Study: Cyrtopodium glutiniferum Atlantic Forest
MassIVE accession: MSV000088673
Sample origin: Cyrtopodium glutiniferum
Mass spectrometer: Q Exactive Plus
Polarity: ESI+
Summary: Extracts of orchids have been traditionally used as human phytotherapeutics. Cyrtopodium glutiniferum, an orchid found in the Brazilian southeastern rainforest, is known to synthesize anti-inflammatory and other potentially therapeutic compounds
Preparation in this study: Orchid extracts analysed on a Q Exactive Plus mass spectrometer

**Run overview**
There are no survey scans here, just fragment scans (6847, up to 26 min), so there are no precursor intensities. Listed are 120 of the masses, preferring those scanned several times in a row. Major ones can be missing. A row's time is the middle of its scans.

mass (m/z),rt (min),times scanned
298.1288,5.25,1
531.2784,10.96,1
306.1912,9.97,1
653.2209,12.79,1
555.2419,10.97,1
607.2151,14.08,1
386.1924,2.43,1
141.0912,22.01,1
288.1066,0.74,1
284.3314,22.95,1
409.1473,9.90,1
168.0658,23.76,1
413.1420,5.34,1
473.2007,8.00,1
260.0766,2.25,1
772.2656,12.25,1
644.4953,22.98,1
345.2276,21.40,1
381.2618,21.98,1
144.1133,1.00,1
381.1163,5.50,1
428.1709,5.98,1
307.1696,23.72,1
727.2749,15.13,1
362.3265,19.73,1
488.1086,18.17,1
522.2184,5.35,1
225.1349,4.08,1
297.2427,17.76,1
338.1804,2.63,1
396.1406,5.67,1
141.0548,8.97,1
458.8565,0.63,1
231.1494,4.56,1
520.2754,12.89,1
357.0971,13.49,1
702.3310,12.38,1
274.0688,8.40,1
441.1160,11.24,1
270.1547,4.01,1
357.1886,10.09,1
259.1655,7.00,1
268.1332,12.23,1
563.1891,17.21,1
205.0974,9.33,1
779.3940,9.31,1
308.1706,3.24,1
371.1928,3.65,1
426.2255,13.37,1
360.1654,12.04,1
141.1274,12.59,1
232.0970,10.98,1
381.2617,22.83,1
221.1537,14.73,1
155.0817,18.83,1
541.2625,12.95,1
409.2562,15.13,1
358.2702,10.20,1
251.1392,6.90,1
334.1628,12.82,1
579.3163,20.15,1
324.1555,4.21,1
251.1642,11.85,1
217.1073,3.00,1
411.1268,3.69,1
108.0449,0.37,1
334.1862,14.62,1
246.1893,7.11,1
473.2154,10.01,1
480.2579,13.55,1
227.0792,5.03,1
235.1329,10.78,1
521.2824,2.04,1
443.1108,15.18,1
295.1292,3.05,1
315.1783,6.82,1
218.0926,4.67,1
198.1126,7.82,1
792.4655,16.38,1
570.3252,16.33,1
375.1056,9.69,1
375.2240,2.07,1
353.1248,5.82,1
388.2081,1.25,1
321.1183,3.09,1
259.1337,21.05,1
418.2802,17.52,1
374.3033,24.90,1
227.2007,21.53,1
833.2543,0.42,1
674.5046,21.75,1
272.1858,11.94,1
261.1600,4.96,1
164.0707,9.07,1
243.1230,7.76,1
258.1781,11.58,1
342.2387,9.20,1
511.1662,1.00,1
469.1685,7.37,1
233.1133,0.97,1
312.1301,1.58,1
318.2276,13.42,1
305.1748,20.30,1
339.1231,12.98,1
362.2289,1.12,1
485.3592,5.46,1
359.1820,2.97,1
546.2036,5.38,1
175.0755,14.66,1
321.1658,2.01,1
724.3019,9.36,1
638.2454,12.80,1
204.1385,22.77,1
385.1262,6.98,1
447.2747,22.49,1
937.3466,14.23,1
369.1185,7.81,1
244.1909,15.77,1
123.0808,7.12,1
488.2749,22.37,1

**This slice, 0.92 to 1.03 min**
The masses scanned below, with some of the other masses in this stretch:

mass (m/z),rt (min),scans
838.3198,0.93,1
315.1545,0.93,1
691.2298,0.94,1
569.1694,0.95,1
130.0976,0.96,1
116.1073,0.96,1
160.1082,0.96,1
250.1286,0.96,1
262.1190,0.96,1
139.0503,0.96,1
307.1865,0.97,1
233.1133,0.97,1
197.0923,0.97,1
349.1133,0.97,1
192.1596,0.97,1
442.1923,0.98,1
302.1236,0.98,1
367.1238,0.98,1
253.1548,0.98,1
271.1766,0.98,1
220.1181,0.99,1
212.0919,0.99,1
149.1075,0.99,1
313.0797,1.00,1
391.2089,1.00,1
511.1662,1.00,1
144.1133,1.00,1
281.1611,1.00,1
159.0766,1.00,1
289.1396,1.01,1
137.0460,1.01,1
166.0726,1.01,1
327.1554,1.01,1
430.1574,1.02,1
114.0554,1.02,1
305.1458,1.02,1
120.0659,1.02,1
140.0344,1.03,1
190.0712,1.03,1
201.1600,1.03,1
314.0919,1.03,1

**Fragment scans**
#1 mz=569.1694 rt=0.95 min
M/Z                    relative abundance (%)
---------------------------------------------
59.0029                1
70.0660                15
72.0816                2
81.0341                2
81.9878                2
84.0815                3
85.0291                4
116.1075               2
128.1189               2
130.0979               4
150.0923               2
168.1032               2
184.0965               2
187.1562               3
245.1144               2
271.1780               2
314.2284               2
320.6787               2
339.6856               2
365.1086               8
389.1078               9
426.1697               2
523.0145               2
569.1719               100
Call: Precursor loses C6H12O6 to 389.1078. By mass alone: 150.0923 C9H12NO+, 130.0979 C5H12N3O+, 128.1189 C6H14N3+, 116.1075 C6H14NO+, 85.0291 C4H5O2+, 84.0815 C5H10N+, 81.0341 C5H5O+. Possible markers: 84.0815 (lysine or pipecolate immonium).

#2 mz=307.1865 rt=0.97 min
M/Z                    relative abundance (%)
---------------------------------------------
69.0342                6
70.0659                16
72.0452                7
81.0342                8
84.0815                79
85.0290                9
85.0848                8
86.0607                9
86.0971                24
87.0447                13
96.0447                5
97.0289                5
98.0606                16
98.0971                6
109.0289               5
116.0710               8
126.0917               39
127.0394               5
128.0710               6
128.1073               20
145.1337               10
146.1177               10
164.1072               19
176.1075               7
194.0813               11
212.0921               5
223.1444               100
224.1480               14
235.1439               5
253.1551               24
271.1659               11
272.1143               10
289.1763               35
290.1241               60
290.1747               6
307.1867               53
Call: Likely formula C13H26N2O6 ([M+H]+, ion C13H27N2O6+). Likely class: Organooxygen compounds.
Fragment ions:
307.1867 precursor
289.1763 C13H25N2O5+ loss of H2O
271.1659 C13H23N2O4+ loss of 2 H2O
253.1551 C13H21N2O3+ loss of 3 H2O
223.1444 C12H19N2O2+
212.0921 C10H14NO4+
194.0813 C10H12NO3+
176.1075 C11H14NO+
164.1072 C10H14NO+
146.1177 C7H16NO2+ loss of C6H11NO4
145.1337 C7H17N2O+ loss of C6H10O5
128.1073 C7H14NO+ loss of C6H13NO5
128.0710 C6H10NO2+ loss of C7H17NO4
127.0394 C6H7O3+
126.0917 C7H12NO+ loss of C6H15NO5
116.0710 C5H10NO2+ loss of C8H17NO4
109.0289 C6H5O2+
98.0971 C6H12N+
98.0606 C5H8NO+
97.0289 C5H5O2+
96.0447 C5H6NO+
87.0447 C4H7O2+
86.0971 C5H12N+
86.0607 C4H8NO+
85.0290 C4H5O2+
84.0815 C5H10N+
81.0342 C5H5O+
72.0452 C3H6NO+
70.0659 C4H8N+
69.0342 C4H5O+
Candidates for C13H26N2O6 [M+H]+, with the chance of each:
18% CC(=O)NCCCCCNCC(=O)C(O)C(O)C(O)CO (in silico)
3% CC(=O)NCCCCCNCC1(O)OC(CO)C(O)C1O (in silico)
79% none of these

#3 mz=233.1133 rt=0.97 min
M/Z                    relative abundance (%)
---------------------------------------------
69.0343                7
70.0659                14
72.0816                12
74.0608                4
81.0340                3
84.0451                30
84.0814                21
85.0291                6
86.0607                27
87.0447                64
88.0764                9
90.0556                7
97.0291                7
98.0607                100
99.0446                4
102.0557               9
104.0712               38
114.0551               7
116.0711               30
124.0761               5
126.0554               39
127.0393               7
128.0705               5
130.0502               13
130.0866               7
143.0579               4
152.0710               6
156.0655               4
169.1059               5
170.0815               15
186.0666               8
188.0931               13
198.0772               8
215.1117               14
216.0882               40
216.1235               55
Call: Likely formula C9H16N2O5 ([M+H]+, ion C9H17N2O5+). Likely class: Carboxylic acids and derivatives.
Fragment ions:
216.0882 C9H14NO5+ loss of NH3
198.0772 C9H12NO4+ loss of H2O + NH3
188.0931 C8H14NO4+ loss of CH3NO
170.0815 C8H12NO3+ loss of CH5NO2
152.0710 C8H10NO2+
130.0866 C6H12NO2+ loss of C3H5NO3
130.0502 C5H8NO3+ loss of C4H9NO2
128.0705 C6H10NO2+ loss of C3H7NO3
127.0393 C6H7O3+ loss of C3H10N2O2
126.0554 C6H8NO2+ loss of C3H9NO3
124.0761 C7H10NO+ loss of C2H7NO4
116.0711 C5H10NO2+ loss of C4H7NO3
114.0551 C5H8NO2+ loss of C4H9NO3
104.0712 C4H10NO2+ loss of C5H7NO3
102.0557 C4H8NO2+ loss of C5H9NO3
98.0607 C5H8NO+ loss of C4H9NO4
97.0291 C5H5O2+ loss of C4H12N2O3
90.0556 C3H8NO2+ loss of C6H9NO3
88.0764 C4H10NO+ loss of C5H7NO4
87.0447 C4H7O2+ loss of C5H10N2O3
86.0607 C4H8NO+ loss of C5H9NO4
85.0291 C4H5O2+ loss of C5H12N2O3
84.0814 C5H10N+ loss of C4H7NO5
84.0451 C4H6NO+ loss of C5H11NO4
74.0608 C3H8NO+ loss of C6H9NO4
72.0816 C4H10N+ loss of C5H7NO5
70.0659 C4H8N+ loss of C5H9NO5
69.0343 C4H5O+ loss of C5H12N2O4
Candidates for C9H16N2O5 [M+H]+, with the chance of each:
10% gamma-Glutamyl-GABA, NC(CCC(=O)NCCCC(=O)O)C(=O)O
3% 2-(4-aminobutanoylamino)pentanedioic acid, NCCCC(=O)NC(CCC(=O)O)C(=O)O
87% none of these

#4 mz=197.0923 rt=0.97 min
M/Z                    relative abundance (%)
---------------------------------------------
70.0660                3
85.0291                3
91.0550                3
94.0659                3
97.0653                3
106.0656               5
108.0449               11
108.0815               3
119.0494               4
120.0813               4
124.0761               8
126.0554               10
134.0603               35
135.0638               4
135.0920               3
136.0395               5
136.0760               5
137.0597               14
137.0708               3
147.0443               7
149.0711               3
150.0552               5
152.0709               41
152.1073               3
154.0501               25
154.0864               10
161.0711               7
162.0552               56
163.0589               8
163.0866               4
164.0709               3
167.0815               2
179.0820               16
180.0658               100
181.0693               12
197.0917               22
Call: Composition C9H13N2O3+; not identified further.
Fragment ions:
197.0917 precursor
180.0658 C9H10NO3+ loss of NH3
179.0820 C9H11N2O2+ loss of H2O
162.0552 C9H8NO2+ loss of H2O + NH3
161.0711 C9H9N2O+ loss of 2 H2O
154.0864 C8H12NO2+ loss of HNCO
154.0501 C7H8NO3+ loss of C2H5N
152.0709 C8H10NO2+ loss of CH3NO
150.0552 C8H8NO2+ loss of CH5NO
137.0597 C8H9O2+ loss of CH4N2O
136.0760 C8H10NO+ loss of CH3NO2
136.0395 C7H6NO2+ loss of C2H7NO
134.0603 C8H8NO+ loss of CH5NO2
126.0554 C6H8NO2+ loss of C3H5NO
124.0761 C7H10NO+ loss of C2H3NO2
108.0449 C6H6NO+ loss of C3H7NO2
106.0656 C7H8N+ loss of C2H5NO3

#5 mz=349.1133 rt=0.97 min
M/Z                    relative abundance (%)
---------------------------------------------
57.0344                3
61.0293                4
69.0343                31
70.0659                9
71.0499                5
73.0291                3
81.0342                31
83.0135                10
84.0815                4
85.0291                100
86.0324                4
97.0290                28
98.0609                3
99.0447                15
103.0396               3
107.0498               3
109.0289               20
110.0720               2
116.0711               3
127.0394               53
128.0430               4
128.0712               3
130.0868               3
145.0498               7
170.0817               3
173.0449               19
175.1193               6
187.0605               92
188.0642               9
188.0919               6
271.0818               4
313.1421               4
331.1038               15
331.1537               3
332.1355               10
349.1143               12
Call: Composition C14H21O10+; not identified further.
Fragment ions:
349.1143 precursor
331.1038 C14H19O9+ loss of H2O
187.0605 C8H11O5+ loss of C6H10O5
173.0449 C7H9O5+ loss of C7H12O5
145.0498 C6H9O4+
127.0394 C6H7O3+
109.0289 C6H5O2+
99.0447 C5H7O2+
97.0290 C5H5O2+
85.0291 C4H5O2+
83.0135 C4H3O2+
81.0342 C5H5O+
71.0499 C4H7O+
69.0343 C4H5O+

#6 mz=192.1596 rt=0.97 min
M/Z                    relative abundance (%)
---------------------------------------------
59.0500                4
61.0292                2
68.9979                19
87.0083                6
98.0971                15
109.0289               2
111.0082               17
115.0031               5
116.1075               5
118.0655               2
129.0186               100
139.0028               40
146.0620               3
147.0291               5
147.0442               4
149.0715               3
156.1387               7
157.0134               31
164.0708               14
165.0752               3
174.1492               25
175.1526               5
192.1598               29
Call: Composition C9H22NO3+; not identified further. Some main peaks are unassigned, so the spectrum may be mixed.

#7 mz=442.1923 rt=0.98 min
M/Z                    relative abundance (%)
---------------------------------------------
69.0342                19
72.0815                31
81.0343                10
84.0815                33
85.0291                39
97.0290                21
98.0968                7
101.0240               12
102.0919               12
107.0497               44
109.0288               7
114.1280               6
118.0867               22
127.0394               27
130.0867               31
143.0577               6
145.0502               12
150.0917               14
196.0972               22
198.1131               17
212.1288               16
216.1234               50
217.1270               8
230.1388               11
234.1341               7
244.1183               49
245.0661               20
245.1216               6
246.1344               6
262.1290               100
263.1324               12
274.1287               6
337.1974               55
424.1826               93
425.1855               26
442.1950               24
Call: Likely formula C17H31NO12 ([M+H]+, ion C17H32NO12+).
Fragment ions:
442.1950 precursor
424.1826 C17H30NO11+ loss of H2O
274.1287 C12H20NO6+ loss of C5H12O6
262.1290 C11H20NO6+ loss of C6H12O6
246.1344 C11H20NO5+ loss of C6H12O7
244.1183 C11H18NO5+ loss of C6H14O7
234.1341 C10H20NO5+
230.1388 C11H20NO4+
216.1234 C10H18NO4+
212.1288 C11H18NO3+
198.1131 C10H16NO3+
196.0972 C10H14NO3+
150.0917 C9H12NO+
145.0502 C6H9O4+
130.0867 C6H12NO2+
127.0394 C6H7O3+
118.0867 C5H12NO2+
114.1280 C7H16N+
109.0288 C6H5O2+
107.0497 C7H7O+
102.0919 C5H12NO+
101.0240 C4H5O3+
98.0968 C6H12N+
97.0290 C5H5O2+
85.0291 C4H5O2+
84.0815 C5H10N+
81.0343 C5H5O+
72.0815 C4H10N+
69.0342 C4H5O+

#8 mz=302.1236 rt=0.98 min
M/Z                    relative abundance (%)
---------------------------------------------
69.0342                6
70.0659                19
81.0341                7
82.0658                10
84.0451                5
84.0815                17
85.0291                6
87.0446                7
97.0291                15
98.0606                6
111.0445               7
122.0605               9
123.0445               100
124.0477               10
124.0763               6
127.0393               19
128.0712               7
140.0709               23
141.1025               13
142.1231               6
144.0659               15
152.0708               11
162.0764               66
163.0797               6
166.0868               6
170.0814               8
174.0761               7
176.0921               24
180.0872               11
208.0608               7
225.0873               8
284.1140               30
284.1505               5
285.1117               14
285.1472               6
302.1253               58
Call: Tentatively O=CC(NCc1ccc(O)cc1O)C(O)C(O)C(O)CO or a related isomer (C13H19NO7, [M+H]+).
Fragment ions:
302.1253 precursor
284.1140 C13H18NO6+ loss of H2O
208.0608 C10H10NO4+
180.0872 C6H14NO5+ loss of C7H6O2
176.0921 C7H14NO4+ loss of C6H6O3
174.0761 C7H12NO4+ loss of C6H8O3
170.0814 C8H12NO3+ loss of C5H8O4
166.0868 C9H12NO2+ loss of C4H8O5
162.0764 C6H12NO4+ loss of C7H8O3
152.0708 C8H10NO2+ loss of C5H10O5
144.0659 C6H10NO3+ loss of C7H10O4
142.1231 C8H16NO+ loss of C5H4O6
140.0709 C7H10NO2+ loss of C6H10O5
128.0712 C6H10NO2+ loss of C7H10O5
127.0393 C6H7O3+ loss of C7H13NO4
124.0763 C7H10NO+ loss of C6H10O6
123.0445 C7H7O2+ loss of C6H13NO5
122.0605 C7H8NO+ loss of C6H12O6
111.0445 C6H7O2+ loss of C7H13NO5
98.0606 C5H8NO+
97.0291 C5H5O2+
87.0446 C4H7O2+
85.0291 C4H5O2+
84.0815 C5H10N+
84.0451 C4H6NO+
82.0658 C5H8N+
81.0341 C5H5O+
70.0659 C4H8N+
69.0342 C4H5O+
Candidates for C13H19NO7 [M+H]+, with the chance of each:
42% O=CC(NCc1ccc(O)cc1O)C(O)C(O)C(O)CO
58% none of these

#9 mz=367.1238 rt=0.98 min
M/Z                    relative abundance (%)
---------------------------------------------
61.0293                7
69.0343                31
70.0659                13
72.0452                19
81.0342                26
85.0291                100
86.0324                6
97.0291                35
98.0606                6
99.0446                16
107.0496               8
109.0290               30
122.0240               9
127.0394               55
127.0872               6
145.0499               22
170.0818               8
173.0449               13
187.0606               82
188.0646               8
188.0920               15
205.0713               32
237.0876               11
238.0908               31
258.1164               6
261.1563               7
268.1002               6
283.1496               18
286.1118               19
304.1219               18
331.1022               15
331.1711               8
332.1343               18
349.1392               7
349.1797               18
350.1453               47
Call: Precursor loses C6H10O5 to 205.0713, C6H12O6 to 187.0606. By mass alone: 170.0818 C8H12NO3+, 145.0499 C6H9O4+, 127.0872 C6H11N2O+, 127.0394 C6H7O3+, 109.0290 C6H5O2+, 107.0496 C7H7O+, 99.0446 C5H7O2+, 98.0606 C5H8NO+, 97.0291 C5H5O2+, 85.0291 C4H5O2+, 81.0342 C5H5O+, 72.0452 C3H6NO+.

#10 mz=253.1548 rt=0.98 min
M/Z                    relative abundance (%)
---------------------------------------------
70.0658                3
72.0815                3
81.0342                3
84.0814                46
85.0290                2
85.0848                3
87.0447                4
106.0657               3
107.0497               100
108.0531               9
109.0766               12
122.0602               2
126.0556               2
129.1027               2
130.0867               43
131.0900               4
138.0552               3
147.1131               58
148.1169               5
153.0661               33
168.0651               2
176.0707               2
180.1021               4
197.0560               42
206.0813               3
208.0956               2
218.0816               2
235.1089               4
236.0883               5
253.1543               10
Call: Likely formula C13H20N2O3 ([M+H]+, ion C13H21N2O3+).
Fragment ions:
253.1543 precursor
153.0661 C7H9N2O2+ loss of C6H12O
147.1131 C6H15N2O2+ loss of C7H6O
130.0867 C6H12NO2+ loss of C7H9NO
109.0766 C6H9N2+ loss of C7H12O3
107.0497 C7H7O+ loss of C6H14N2O2
84.0814 C5H10N+ loss of C8H11NO3

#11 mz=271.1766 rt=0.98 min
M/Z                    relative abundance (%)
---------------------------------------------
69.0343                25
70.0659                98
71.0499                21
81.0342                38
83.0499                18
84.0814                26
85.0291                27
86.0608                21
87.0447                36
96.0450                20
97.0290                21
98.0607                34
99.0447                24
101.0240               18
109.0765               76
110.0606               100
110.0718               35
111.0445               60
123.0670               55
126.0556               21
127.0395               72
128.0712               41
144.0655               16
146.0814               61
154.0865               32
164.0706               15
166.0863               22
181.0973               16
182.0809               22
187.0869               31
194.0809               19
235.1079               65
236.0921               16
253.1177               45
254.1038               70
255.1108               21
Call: Best ion formula, uncertain: C12H23N4O3+. Another ion of the same compound would help confirm this.
Fragment ions:
182.0809 C7H10N4O2+•
181.0973 C9H13N2O2+ loss of C3H10N2O
166.0863 C9H12NO2+ loss of C3H11N3O
164.0706 C9H10NO2+
154.0865 C8H12NO2+ loss of C4H11N3O
146.0814 C6H12NO3+ loss of C6H11N3
144.0655 C6H10NO3+ loss of C6H13N3
128.0712 C6H10NO2+ loss of C6H13N3O
127.0395 C6H7O3+ loss of C6H16N4
126.0556 C6H8NO2+ loss of C6H15N3O
123.0670 C5H7N4+ loss of C7H16O3
111.0445 C6H7O2+ loss of C6H16N4O
110.0718 C5H8N3+ loss of C7H15NO3
110.0606 C6H8NO+ loss of C6H15N3O2
109.0765 C6H9N2+ loss of C6H14N2O3
101.0240 C4H5O3+ loss of C8H18N4
99.0447 C5H7O2+ loss of C7H16N4O
98.0607 C5H8NO+ loss of C7H15N3O2
97.0290 C5H5O2+ loss of C7H18N4O
96.0450 C5H6NO+ loss of C7H17N3O2
87.0447 C4H7O2+ loss of C8H16N4O
86.0608 C4H8NO+ loss of C8H15N3O2
85.0291 C4H5O2+ loss of C8H18N4O
84.0814 C5H10N+ loss of C7H13N3O3
83.0499 C5H7O+ loss of C7H16N4O2
81.0342 C5H5O+ loss of C7H18N4O2
71.0499 C4H7O+
70.0659 C4H8N+
69.0343 C4H5O+

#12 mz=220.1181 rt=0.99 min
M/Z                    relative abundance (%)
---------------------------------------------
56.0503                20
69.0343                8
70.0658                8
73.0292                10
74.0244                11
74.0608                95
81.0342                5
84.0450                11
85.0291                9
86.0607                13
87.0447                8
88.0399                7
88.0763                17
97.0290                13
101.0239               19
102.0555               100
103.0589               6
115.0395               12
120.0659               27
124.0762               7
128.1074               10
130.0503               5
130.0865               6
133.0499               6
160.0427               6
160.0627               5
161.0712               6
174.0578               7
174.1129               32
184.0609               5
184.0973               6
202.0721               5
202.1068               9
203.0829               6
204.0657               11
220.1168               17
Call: Likely formula C9H17NO5 ([M+H]+, ion C9H18NO5+). Likely class: Carboxylic acids and derivatives.
Fragment ions:
220.1168 precursor
184.0973 C9H14NO3+ loss of 2 H2O
174.1129 C8H16NO3+ loss of CH2O2
133.0499 C5H9O4+ loss of C4H9NO
130.0865 C6H12NO2+ loss of C3H6O3
130.0503 C5H8NO3+ loss of C4H10O2
128.1074 C7H14NO+ loss of C2H4O4
124.0762 C7H10NO+
120.0659 C4H10NO3+ loss of C5H8O2
115.0395 C5H7O3+ loss of C4H11NO2
102.0555 C4H8NO2+ loss of C5H10O3
101.0239 C4H5O3+ loss of C5H13NO2
97.0290 C5H5O2+
88.0763 C4H10NO+ loss of C5H8O4
88.0399 C3H6NO2+ loss of C6H12O3
87.0447 C4H7O2+ loss of C5H11NO3
86.0607 C4H8NO+ loss of C5H10O4
85.0291 C4H5O2+ loss of C5H13NO3
84.0450 C4H6NO+ loss of C5H12O4
81.0342 C5H5O+
74.0608 C3H8NO+ loss of C6H10O4
74.0244 C2H4NO2+ loss of C7H14O3
73.0292 C3H5O2+ loss of C6H13NO3
70.0658 C4H8N+ loss of C5H10O5
69.0343 C4H5O+ loss of C5H13NO4
56.0503 C3H6N+ loss of C6H12O5
Candidates for C9H17NO5 [M+H]+, with the chance of each:
13% CC(C)C(O)C(=O)NC(C(=O)O)C(C)O (in silico)
3% CCCC(O)C(=O)NC(C(=O)O)C(C)O (in silico)
84% none of these

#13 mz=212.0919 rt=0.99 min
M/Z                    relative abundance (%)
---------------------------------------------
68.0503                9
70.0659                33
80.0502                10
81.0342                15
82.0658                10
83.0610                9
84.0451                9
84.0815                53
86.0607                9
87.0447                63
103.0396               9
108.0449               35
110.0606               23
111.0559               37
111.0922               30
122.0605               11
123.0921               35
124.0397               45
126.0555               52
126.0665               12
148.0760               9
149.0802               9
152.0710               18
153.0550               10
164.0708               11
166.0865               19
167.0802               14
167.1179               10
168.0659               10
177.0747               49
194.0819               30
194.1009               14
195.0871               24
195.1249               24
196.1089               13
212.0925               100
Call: Likely formula C10H13NO4 ([M+H]+, ion C10H14NO4+).
Fragment ions:
212.0925 precursor
194.0819 C10H12NO3+ loss of H2O
168.0659 C8H10NO3+ loss of C2H4O
166.0865 C9H12NO2+ loss of CH2O2
164.0708 C9H10NO2+ loss of CH4O2
153.0550 C8H9O3+ loss of C2H5NO
152.0710 C8H10NO2+ loss of C2H4O2
148.0760 C9H10NO+ loss of CH2O2 + H2O
126.0555 C6H8NO2+ loss of C4H6O2
124.0397 C6H6NO2+ loss of C4H8O2
122.0605 C7H8NO+ loss of C3H6O3
110.0606 C6H8NO+ loss of C4H6O3
108.0449 C6H6NO+ loss of C4H8O3
103.0396 C4H7O3+ loss of C6H7NO
87.0447 C4H7O2+ loss of C6H7NO2
86.0607 C4H8NO+ loss of C6H6O3
84.0815 C5H10N+ loss of C5H4O4
84.0451 C4H6NO+ loss of C6H8O3
82.0658 C5H8N+ loss of C5H6O4
81.0342 C5H5O+ loss of C5H9NO3
80.0502 C5H6N+ loss of C5H8O4
70.0659 C4H8N+ loss of C6H6O4
68.0503 C4H6N+ loss of C6H8O4

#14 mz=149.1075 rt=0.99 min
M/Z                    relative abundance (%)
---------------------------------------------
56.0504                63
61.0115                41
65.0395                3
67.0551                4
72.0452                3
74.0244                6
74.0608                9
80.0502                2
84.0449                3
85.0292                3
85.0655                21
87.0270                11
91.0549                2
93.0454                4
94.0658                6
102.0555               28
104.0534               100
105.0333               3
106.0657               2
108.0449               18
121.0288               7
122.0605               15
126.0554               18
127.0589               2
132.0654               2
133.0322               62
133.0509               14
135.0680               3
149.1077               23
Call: Best ion formula, uncertain: C9H13N2+. Another ion of the same compound would help confirm this. Some main peaks are unassigned, so the spectrum may be mixed.

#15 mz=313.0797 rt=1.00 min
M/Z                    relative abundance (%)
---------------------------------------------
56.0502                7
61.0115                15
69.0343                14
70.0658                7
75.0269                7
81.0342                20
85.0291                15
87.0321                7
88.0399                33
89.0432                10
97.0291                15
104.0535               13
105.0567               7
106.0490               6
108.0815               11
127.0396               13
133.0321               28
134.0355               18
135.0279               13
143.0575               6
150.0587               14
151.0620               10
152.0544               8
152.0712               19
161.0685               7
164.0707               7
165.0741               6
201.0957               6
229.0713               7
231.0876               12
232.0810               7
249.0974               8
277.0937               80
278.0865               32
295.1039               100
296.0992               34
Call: By mass alone: 152.0712 C8H10NO2+, 151.0620 C6H7N4O+, 127.0396 C6H7O3+, 108.0815 C7H10N+, 97.0291 C5H5O2+, 88.0399 C3H6NO2+, 85.0291 C4H5O2+, 81.0342 C5H5O+, 70.0658 C4H8N+, 56.0502 C3H6N+.

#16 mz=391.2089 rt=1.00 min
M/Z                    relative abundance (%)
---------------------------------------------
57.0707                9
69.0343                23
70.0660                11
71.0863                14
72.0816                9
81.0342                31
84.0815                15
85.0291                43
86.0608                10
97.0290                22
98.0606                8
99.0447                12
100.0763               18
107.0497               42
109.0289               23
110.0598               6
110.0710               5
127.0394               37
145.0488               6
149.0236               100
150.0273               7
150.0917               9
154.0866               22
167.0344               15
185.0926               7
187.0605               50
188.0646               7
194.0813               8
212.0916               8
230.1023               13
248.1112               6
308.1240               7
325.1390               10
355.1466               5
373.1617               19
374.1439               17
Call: By mass alone: 154.0866 C8H12NO2+, 150.0917 C9H12NO+, 149.0236 C8H5O3+, 127.0394 C6H7O3+, 109.0289 C6H5O2+, 107.0497 C7H7O+, 100.0763 C5H10NO+, 99.0447 C5H7O2+, 98.0606 C5H8NO+, 97.0290 C5H5O2+, 86.0608 C4H8NO+, 85.0291 C4H5O2+, 84.0815 C5H10N+, 81.0342 C5H5O+, 71.0863 C5H11+. Possible markers: 149.0236 (phthalate).

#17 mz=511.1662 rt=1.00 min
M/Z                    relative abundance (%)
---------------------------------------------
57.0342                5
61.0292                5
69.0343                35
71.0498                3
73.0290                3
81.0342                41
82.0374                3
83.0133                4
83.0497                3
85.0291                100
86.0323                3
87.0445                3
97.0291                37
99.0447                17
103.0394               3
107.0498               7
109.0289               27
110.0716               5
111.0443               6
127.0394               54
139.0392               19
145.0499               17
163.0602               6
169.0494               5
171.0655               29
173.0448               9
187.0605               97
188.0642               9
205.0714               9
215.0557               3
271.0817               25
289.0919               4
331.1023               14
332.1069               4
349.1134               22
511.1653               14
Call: Composition C20H31O15+; not identified further.
Fragment ions:
511.1653 precursor
349.1134 C14H21O10+ loss of C6H10O5
271.0817 C12H15O7+
205.0714 C8H13O6+
187.0605 C8H11O5+
173.0448 C7H9O5+
171.0655 C8H11O4+
169.0494 C8H9O4+
163.0602 C6H11O5+
145.0499 C6H9O4+
139.0392 C7H7O3+
127.0394 C6H7O3+
111.0443 C6H7O2+
109.0289 C6H5O2+
107.0498 C7H7O+
99.0447 C5H7O2+
97.0291 C5H5O2+
85.0291 C4H5O2+
83.0133 C4H3O2+
81.0342 C5H5O+
69.0343 C4H5O+
61.0292 C2H5O2+
57.0342 C3H5O+

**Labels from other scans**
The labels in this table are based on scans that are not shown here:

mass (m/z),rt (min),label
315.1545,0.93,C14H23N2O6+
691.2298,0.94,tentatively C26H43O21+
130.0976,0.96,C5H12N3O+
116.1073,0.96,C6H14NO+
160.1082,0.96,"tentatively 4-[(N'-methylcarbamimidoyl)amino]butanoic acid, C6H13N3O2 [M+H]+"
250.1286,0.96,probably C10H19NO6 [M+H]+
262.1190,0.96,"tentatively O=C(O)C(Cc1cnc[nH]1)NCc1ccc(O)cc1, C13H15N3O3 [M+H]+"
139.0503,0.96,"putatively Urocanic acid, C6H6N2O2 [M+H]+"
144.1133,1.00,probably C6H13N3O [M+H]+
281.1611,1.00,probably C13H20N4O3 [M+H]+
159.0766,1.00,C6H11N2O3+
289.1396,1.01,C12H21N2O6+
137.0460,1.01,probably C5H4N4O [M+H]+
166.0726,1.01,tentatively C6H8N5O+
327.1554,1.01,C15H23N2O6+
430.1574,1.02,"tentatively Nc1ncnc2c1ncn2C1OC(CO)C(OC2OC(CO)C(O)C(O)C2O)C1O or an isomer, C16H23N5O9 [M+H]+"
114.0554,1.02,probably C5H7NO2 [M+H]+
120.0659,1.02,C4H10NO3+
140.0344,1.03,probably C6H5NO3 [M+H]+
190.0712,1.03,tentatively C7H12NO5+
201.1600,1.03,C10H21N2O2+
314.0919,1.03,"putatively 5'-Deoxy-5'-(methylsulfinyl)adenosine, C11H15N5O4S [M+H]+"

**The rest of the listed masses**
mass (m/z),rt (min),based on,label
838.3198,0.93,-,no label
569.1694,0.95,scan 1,no label
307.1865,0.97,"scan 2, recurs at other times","probably C13H26N2O6 [M+H]+ (perhaps background, or a peak's tail)"
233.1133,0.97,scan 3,probably C9H16N2O5 [M+H]+
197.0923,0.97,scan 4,C9H13N2O3+
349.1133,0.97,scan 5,C14H21O10+
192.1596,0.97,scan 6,probably C9H22NO3+ (the spectrum may be mixed)
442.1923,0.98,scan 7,probably C17H31NO12 [M+H]+
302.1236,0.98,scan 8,"tentatively O=CC(NCc1ccc(O)cc1O)C(O)C(O)C(O)CO or an isomer, C13H19NO7 [M+H]+"
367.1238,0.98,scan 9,no label
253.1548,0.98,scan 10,probably C13H20N2O3 [M+H]+
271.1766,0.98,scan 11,tentatively C12H23N4O3+
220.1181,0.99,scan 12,probably C9H17NO5 [M+H]+
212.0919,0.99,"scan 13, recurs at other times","probably C10H13NO4 [M+H]+ (perhaps background, or a peak's tail)"
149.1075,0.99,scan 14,tentatively C9H13N2+ (the spectrum may be mixed)
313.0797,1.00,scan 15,no label
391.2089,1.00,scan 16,no label
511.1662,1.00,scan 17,C20H31O15+
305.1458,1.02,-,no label